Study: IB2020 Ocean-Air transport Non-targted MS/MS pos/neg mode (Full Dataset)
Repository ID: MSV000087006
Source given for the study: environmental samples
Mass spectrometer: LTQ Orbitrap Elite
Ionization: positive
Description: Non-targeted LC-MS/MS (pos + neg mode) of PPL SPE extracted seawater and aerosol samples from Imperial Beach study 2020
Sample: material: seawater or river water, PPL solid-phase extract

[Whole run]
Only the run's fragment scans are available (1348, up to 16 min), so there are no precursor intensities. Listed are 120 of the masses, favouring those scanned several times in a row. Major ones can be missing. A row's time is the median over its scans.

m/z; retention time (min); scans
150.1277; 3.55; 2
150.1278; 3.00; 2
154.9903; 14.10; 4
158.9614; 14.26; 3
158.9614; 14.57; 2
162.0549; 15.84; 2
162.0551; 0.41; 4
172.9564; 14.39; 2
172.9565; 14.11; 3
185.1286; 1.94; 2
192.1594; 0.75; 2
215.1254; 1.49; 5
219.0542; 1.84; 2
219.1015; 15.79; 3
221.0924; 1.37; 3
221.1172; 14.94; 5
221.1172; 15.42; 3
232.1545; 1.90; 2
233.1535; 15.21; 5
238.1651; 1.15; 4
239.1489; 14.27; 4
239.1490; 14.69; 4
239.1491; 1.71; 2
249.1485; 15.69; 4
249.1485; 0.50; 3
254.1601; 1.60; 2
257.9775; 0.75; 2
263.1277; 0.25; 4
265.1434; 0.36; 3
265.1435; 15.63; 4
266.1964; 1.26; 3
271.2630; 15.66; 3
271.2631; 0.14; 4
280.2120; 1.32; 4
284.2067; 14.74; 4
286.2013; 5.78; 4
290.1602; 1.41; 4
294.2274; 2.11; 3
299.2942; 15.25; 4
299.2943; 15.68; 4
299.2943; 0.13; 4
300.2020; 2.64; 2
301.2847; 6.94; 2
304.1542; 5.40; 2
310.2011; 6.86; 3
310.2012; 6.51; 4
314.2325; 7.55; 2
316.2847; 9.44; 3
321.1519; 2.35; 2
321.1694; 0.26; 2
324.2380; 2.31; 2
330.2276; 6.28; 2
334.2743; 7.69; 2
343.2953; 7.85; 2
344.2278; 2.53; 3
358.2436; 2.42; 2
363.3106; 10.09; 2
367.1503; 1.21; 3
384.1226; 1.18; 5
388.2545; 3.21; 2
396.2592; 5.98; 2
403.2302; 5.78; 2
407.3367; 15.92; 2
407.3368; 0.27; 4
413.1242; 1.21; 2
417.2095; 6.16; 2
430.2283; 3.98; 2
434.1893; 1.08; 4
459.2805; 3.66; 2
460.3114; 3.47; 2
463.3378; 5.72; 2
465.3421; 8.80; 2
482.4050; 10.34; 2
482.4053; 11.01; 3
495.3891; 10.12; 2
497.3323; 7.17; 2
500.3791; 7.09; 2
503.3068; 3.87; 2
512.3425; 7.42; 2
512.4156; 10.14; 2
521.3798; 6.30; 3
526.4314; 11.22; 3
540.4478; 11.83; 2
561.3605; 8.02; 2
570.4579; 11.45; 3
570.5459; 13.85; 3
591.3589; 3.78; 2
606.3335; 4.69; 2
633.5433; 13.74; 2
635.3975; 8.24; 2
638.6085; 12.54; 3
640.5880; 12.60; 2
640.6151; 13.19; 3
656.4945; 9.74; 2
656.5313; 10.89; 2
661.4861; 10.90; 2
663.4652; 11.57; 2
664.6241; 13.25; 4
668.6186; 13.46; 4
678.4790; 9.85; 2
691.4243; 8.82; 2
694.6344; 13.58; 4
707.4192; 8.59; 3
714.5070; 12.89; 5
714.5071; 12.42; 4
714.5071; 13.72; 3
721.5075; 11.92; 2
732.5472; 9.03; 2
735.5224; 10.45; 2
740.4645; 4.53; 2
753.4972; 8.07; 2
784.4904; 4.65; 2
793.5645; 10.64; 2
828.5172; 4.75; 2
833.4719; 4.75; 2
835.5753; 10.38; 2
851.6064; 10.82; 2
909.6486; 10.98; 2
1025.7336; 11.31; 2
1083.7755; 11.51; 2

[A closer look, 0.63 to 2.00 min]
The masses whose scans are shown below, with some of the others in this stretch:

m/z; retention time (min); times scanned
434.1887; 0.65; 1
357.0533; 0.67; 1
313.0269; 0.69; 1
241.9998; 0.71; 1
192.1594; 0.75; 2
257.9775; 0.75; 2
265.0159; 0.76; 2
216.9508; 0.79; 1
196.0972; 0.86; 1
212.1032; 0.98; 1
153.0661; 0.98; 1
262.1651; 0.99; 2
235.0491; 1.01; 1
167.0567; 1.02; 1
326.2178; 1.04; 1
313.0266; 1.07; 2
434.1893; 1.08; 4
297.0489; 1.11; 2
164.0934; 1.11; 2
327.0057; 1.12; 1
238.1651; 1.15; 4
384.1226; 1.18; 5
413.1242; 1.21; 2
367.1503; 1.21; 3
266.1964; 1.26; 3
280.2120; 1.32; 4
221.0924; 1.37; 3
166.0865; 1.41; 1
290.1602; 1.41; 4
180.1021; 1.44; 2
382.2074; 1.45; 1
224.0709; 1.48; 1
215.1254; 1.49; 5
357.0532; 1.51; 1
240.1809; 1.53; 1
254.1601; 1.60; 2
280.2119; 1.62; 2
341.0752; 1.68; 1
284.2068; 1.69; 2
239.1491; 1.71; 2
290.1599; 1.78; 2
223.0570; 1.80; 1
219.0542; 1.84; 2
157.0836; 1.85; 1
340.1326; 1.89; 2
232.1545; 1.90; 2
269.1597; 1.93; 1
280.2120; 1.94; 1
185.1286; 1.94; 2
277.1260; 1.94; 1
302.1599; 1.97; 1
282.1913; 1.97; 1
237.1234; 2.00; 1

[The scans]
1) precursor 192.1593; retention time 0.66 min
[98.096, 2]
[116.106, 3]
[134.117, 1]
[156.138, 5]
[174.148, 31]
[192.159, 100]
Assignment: Tentatively Triisopropanolamine, CC(O)CN(CC(C)O)CC(C)O (C9H21NO3, [M+H]+). Likely class: Organonitrogen compounds.
Possible structures for C9H21NO3 [M+H]+ (probability):
  Triisopropanolamine, CC(O)CN(CC(C)O)CC(C)O 0.53
  not listed 0.47
Assigned peaks:
  192.159: C9H22NO3+ precursor
  174.148: C9H20NO2+
  156.138: C9H18NO+
  116.106: C6H14NO+
  98.096: C6H12N+

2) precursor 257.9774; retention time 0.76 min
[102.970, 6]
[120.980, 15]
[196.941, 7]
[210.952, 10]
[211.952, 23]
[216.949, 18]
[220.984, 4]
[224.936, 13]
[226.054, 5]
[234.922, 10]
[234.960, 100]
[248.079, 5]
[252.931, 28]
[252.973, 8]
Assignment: Likely inorganic or metal-containing ion.

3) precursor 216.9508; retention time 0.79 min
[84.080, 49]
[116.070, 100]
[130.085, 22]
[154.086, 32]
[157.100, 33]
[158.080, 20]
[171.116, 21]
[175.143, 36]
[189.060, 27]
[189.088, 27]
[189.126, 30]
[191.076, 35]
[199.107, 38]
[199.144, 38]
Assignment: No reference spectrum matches. No formula scored well.

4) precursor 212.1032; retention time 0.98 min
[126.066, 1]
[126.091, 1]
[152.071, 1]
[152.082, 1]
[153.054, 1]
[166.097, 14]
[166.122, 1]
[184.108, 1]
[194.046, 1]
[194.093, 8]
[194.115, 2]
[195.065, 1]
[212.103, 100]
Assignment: C9H14N3O3+; most likely C9H13N3O3 as [M+H]+. No structure assigned.
Assigned peaks:
  212.103: C9H14N3O3+ precursor
  194.093: C9H12N3O2+
  184.108: C8H14N3O2+
  166.097: C8H12N3O+
  153.054: C8H9O3+
  152.071: C8H10NO2+
  126.091: C7H12NO+
  126.066: C5H8N3O+

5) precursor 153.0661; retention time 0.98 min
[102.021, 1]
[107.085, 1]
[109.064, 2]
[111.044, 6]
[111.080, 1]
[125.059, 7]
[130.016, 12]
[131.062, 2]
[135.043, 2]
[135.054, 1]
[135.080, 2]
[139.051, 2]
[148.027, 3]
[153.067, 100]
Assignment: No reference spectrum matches. No formula scored well. Neutral losses: H2O to 135.054. Low-mass fragments fit 135.054 C7H7N2O+, 125.059 C7H9O2+, 111.044 C6H7O2+, 109.064 C7H9O+.

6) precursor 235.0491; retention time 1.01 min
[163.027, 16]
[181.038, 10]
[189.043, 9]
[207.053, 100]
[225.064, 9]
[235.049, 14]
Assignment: Likely metal adduct ion.

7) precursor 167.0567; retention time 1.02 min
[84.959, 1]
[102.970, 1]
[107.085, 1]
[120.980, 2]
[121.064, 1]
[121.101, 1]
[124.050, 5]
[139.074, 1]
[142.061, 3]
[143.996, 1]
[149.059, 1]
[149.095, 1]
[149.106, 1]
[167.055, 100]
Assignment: C6H7N4O2+; most likely C6H6N4O2 as [M+H]+. No structure assigned.

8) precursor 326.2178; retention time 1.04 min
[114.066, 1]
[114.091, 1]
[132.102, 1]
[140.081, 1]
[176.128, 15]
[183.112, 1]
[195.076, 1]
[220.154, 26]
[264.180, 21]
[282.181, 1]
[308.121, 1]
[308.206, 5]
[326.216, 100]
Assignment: Tentatively OCCOCCOCCN(CCOCCO)CCOCCO (C14H31NO7, [M+H]+). Likely class: Benzene and substituted derivatives.
Possible structures for C14H31NO7 [M+H]+ (probability):
  OCCOCCOCCN(CCOCCO)CCOCCO 0.65
  2-[bis[2-[2-(2-hydroxyethoxy)ethoxy]ethyl]amino]ethanol, OCCOCCOCCN(CCO)CCOCCOCCO 0.09
  not listed 0.26
Assigned peaks:
  326.216: C14H32NO7+ precursor
  308.206: C14H30NO6+
  264.180: C12H26NO5+
  220.154: C10H22NO4+
  176.128: C8H18NO3+
  132.102: C6H14NO2+
  114.091: C6H12NO+

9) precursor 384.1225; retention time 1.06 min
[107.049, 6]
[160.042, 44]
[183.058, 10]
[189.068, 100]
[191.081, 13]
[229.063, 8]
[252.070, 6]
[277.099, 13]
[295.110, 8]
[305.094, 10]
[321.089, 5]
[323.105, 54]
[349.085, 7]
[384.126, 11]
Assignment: Tentatively amoxicilloic acid, CC1(C)SC(C(NC(=O)C(N)c2ccc(O)cc2)C(=O)O)NC1C(=O)O or a related isomer (C16H21N3O6S, [M+H]+).
Assigned peaks:
  349.085: C16H17N2O5S+
  323.105: C15H19N2O4S+
  321.089: C15H17N2O4S+
  305.094: C15H17N2O3S+
  295.110: C14H19N2O3S+
  277.099: C14H17N2O2S+
  229.063: C9H13N2O3S+
  191.081: C10H11N2O2+
  183.058: C8H11N2OS+
  160.042: C6H10NO2S+
  107.049: C7H7O+

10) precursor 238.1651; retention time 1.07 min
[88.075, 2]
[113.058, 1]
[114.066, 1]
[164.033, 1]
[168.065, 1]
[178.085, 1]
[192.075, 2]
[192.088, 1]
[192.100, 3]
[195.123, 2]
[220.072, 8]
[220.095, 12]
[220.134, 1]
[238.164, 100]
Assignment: Composition C10H24NO5+; not identified further. A better scan would help confirm this.

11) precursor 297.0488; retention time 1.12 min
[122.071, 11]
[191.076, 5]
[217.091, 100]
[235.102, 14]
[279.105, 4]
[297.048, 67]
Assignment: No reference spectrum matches. No formula scored well. Neutral losses: SO3 to 217.091. Low-mass fragments fit 122.071 C6H8N3+.

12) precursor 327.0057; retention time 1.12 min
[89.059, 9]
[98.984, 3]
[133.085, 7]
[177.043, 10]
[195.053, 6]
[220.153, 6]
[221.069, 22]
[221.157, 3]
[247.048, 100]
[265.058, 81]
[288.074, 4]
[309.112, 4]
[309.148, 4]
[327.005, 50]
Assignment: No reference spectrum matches. No formula scored well. Neutral losses: SO3 to 247.048. Low-mass fragments fit 89.059 C4H9O2+.

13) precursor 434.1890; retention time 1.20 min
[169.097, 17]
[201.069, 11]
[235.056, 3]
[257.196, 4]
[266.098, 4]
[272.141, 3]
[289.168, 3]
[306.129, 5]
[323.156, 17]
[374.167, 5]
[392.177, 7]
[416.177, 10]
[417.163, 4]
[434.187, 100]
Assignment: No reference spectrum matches. Ranked ion formulas (unconfirmed): C25H28N3O2S+, score 0.45. Neutral losses: H2O to 416.177, C2H2O to 392.177, C2H4O2 to 374.167. Low-mass fragments fit 169.097 C8H13N2O2+.

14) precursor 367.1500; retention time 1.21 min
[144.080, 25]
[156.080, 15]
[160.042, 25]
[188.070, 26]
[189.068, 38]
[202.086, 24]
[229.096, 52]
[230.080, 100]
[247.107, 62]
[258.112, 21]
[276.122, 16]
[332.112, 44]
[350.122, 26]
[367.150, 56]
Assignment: Likely 1-beta-D-Glucopyranosyl-L-tryptophan, NC(Cc1cn(C2OC(CO)C(O)C(O)C2O)c2ccccc12)C(=O)O or a close isomer (C17H22N2O7, [M+H]+).
Assigned peaks:
  367.150: C17H23N2O7+ precursor
  350.122: C17H20NO7+
  332.112: C17H18NO6+
  276.122: C15H18NO4+
  258.112: C15H16NO3+
  247.107: C13H15N2O3+
  230.080: C13H12NO3+
  229.096: C13H13N2O2+
  202.086: C12H12NO2+
  189.068: C15H9+
  188.070: C11H10NO2+
  156.080: C11H10N+
  144.080: C10H10N+

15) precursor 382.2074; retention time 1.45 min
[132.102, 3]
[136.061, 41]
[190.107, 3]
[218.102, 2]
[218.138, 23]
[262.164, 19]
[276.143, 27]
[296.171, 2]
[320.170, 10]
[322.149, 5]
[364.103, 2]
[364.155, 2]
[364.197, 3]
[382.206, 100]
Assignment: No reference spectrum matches. No formula scored well. Low-mass fragments fit 136.061 C5H6N5+, 132.102 C6H14NO2+.

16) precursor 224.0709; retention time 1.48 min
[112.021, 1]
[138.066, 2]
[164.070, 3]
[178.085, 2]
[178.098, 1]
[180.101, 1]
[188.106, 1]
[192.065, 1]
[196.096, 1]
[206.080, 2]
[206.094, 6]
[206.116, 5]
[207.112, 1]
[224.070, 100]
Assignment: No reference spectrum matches. No formula scored well.

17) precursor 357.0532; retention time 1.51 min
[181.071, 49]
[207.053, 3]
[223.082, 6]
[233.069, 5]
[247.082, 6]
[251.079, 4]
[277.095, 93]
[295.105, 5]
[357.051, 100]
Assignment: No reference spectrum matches. No formula scored well. Neutral losses: SO3 to 277.095.

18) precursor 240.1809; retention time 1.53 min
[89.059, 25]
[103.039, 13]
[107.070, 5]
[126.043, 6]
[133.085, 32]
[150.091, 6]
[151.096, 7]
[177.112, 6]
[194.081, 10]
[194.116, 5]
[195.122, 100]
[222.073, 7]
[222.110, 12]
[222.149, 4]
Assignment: C10H26NO5+; most likely C10H22O5 as [M+NH4]+. No structure assigned. A better scan would help confirm this.
Possible structures for C10H22O5 [M+NH4]+ (probability):
  3,6,9,12-Tetraoxatetradecan-1-ol, CCOCCOCCOCCOCCO 0.35
  not listed 0.65
Assigned peaks:
  195.122: C8H19O5+
  177.112: C8H17O4+
  151.096: C6H15O4+
  107.070: C4H11O3+
  103.039: C4H7O3+
  89.059: C4H9O2+

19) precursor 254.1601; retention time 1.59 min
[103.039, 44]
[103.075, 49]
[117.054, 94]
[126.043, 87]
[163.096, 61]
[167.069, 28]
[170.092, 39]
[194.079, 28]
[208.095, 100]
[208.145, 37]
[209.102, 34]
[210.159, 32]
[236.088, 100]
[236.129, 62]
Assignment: Composition C10H24NO6+; not identified further. A better scan would help confirm this.

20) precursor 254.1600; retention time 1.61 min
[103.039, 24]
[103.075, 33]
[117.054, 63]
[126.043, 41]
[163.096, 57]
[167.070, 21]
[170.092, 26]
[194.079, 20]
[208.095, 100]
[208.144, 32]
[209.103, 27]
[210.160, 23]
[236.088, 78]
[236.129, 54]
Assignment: Composition C10H24NO6+; not identified further. A better scan would help confirm this.

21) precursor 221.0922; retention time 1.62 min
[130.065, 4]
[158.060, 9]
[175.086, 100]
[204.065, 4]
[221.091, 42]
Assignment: Tentatively Oxindolylalanine, NC(CC1C(=O)Nc2ccccc21)C(=O)O (C11H12N2O3, [M+H]+). Likely class: Indoles and derivatives.
Possible structures for C11H12N2O3 [M+H]+ (probability):
  Oxindolylalanine, NC(CC1C(=O)Nc2ccccc21)C(=O)O 0.63
  O=C(O)C1CC2c3ccccc3NOC2N1 0.04
  2-(3-amino-2-oxo-3,4-dihydro-1H-quinolin-4-yl)acetic acid, NC1C(=O)Nc2ccccc2C1CC(=O)O 0.04
  O=C(O)C1CC2(O)c3ccccc3NC2N1 0.03
  not listed 0.26
Assigned peaks:
  221.091: C11H13N2O3+ precursor
  175.086: C10H11N2O+
  158.060: C10H8NO+
  130.065: C9H8N+

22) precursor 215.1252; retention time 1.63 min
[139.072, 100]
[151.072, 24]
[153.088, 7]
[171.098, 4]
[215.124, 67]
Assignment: Tentatively 2-N,4-N-bis(methoxymethyl)-1,3,5-triazine-2,4,6-triamine, COCNc1nc(N)nc(NCOC)n1 or a related isomer (C7H14N6O2, [M+H]+).

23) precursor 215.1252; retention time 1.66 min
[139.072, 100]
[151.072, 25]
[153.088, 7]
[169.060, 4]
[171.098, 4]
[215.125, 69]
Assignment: Tentatively 2-N,4-N-bis(methoxymethyl)-1,3,5-triazine-2,4,6-triamine, COCNc1nc(N)nc(NCOC)n1 or a related isomer (C7H14N6O2, [M+H]+).

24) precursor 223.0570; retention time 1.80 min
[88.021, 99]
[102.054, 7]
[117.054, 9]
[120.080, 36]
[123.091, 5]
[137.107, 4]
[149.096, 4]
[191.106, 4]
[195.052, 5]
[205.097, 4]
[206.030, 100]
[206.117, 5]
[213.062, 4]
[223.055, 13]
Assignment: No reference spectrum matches. No formula scored well. Neutral losses: NH3 to 206.030. Low-mass fragments fit 117.054 C5H9O3+, 102.054 C4H8NO2+.

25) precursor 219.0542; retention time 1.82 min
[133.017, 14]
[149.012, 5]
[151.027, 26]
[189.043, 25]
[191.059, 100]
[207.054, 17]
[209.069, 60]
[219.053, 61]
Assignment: Likely calcium adduct ion: CaC7H15O5+.

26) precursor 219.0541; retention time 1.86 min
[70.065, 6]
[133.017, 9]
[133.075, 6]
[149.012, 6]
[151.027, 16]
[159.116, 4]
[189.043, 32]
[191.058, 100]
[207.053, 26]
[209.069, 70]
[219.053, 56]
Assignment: Likely calcium adduct ion: CaC7H15O5+.

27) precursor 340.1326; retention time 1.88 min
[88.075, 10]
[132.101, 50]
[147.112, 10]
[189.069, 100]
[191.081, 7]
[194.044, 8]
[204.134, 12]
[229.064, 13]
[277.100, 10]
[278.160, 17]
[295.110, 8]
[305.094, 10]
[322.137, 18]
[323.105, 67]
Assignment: C15H22N3O4S+; most likely C15H21N3O4S as [M+H]+. No structure assigned. Likely class: Carboxylic acids and derivatives.
Possible structures for C15H21N3O4S [M+H]+ (probability):
  CC1(C)SC(CNC(=O)C(N)c2ccc(O)cc2)NC1C(=O)O 0.49
  not listed 0.51
Assigned peaks:
  323.105: C15H19N2O4S+
  305.094: C15H17N2O3S+
  295.110: C14H19N2O3S+
  277.100: C14H17N2O2S+
  229.064: C9H13N2O3S+
  204.134: C8H18N3O3+
  194.044: C9H8NO4+
  191.081: C10H11N2O2+
  189.069: C7H13N2O2S+
  147.112: C6H15N2O2+
  132.101: C6H14NO2+
  88.075: C4H10NO+

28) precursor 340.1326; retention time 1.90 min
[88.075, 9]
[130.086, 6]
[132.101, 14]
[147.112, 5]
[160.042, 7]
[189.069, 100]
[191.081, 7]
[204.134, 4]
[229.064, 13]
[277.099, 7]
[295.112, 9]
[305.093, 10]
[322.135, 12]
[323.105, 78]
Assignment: Tentatively CC1(C)SC(CNC(=O)C(N)c2ccc(O)cc2)NC1C(=O)O (C15H21N3O4S, [M+H]+). Likely class: Carboxylic acids and derivatives.
Possible structures for C15H21N3O4S [M+H]+ (probability):
  CC1(C)SC(CNC(=O)C(N)c2ccc(O)cc2)NC1C(=O)O 0.70
  not listed 0.30
Assigned peaks:
  323.105: C15H19N2O4S+
  305.093: C15H17N2O3S+
  277.099: C14H17N2O2S+
  229.064: C9H13N2O3S+
  204.134: C8H18N3O3+
  191.081: C10H11N2O2+
  189.069: C7H13N2O2S+
  160.042: C6H10NO2S+
  147.112: C6H15N2O2+
  132.101: C6H14NO2+
  130.086: C6H12NO2+
  88.075: C4H10NO+

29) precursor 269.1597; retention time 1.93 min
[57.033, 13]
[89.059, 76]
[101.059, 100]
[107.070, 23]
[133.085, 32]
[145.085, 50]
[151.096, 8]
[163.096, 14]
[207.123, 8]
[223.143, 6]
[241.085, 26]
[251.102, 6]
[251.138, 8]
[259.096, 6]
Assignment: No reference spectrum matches. Ranked ion formulas (unconfirmed): C11H25O7+, score 0.63. Top candidate: [M+H]+ of C11H24O7. If C11H25O7+: fragment formulas: 207.123 C9H19O5+, 163.096 C7H15O4+, 151.096 C6H15O4+, 145.085 C7H13O3+, 133.085 C6H13O3+, 107.070 C4H11O3+, 101.059 C5H9O2+, 89.059 C4H9O2+, 57.033 C3H5O+.

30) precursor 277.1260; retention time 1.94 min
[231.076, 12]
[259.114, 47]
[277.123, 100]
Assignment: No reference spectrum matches. Ranked ion formulas (unconfirmed): C16H21O2S+, score 0.46. Neutral losses: H2O to 259.114.

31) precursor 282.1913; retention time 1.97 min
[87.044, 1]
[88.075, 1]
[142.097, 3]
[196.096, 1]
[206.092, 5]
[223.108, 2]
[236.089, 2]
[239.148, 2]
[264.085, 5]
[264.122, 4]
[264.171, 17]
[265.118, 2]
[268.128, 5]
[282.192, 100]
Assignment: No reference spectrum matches. No formula scored well. Low-mass fragments fit 142.097 C6H12N3O+, 88.075 C4H10NO+.

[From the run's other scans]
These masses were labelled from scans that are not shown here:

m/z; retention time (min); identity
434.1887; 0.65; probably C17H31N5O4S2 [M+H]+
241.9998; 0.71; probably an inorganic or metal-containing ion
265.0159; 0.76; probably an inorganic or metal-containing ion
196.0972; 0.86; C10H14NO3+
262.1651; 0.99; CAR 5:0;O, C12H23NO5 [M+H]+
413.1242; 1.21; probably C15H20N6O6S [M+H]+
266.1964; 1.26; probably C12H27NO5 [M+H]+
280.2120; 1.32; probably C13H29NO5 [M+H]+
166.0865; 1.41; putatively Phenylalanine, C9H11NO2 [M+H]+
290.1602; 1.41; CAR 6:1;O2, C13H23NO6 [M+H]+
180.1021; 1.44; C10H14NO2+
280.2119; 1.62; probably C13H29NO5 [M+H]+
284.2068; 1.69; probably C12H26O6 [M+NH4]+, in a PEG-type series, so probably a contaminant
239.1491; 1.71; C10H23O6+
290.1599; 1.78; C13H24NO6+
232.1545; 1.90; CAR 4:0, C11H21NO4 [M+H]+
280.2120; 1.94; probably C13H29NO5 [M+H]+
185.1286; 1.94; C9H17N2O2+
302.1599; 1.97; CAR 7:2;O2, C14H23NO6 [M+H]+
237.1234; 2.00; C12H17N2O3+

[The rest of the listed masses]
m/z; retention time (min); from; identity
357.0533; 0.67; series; likely an ethoxylated polymer, in a series 44.026 Da apart in neutral mass
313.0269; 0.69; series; likely an ethoxylated polymer, in a series 44.026 Da apart in neutral mass
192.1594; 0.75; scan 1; tentatively Triisopropanolamine, C9H21NO3 [M+H]+, usually a lab contaminant
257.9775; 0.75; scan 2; probably an inorganic or metal-containing ion
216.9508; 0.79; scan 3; unknown
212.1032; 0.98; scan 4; probably C9H13N3O3 [M+H]+
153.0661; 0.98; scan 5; unknown
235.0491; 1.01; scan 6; probably a metal adduct ion
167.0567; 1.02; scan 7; probably C6H6N4O2 [M+H]+
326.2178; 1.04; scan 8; tentatively OCCOCCOCCN(CCOCCO)CCOCCO, C14H31NO7 [M+H]+, usually a lab contaminant
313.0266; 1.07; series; likely an ethoxylated polymer, in a series 44.026 Da apart in neutral mass
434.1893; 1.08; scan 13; unknown
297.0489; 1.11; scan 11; unknown
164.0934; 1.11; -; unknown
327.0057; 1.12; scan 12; unknown
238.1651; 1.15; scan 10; probably C10H24NO5+
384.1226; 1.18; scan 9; tentatively amoxicilloic acid or an isomer, C16H21N3O6S [M+H]+
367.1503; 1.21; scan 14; likely 1-beta-D-Glucopyranosyl-L-tryptophan or an isomer, C17H22N2O7 [M+H]+
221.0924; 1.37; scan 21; tentatively Oxindolylalanine, C11H12N2O3 [M+H]+
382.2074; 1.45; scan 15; unknown
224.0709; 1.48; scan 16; unknown
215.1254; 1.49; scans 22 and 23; tentatively 2-N,4-N-bis(methoxymethyl)-1,3,5-triazine-2,4,6-triamine or an isomer, C7H14N6O2 [M+H]+, usually a lab contaminant
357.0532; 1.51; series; likely an ethoxylated polymer, in a series 44.026 Da apart in neutral mass
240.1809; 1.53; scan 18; probably C10H22O5 [M+NH4]+, in a PEG-type series, so probably a contaminant
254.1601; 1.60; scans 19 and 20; probably C10H24NO6+
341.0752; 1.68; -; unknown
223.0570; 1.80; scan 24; unknown
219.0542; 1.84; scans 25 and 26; probably a calcium adduct ion
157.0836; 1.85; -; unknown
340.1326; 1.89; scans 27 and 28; tentatively CC1(C)SC(CNC(=O)C(N)c2ccc(O)cc2)NC1C(=O)O, C15H21N3O4S [M+H]+
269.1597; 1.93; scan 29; unknown
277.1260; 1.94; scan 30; unknown
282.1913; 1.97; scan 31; unknown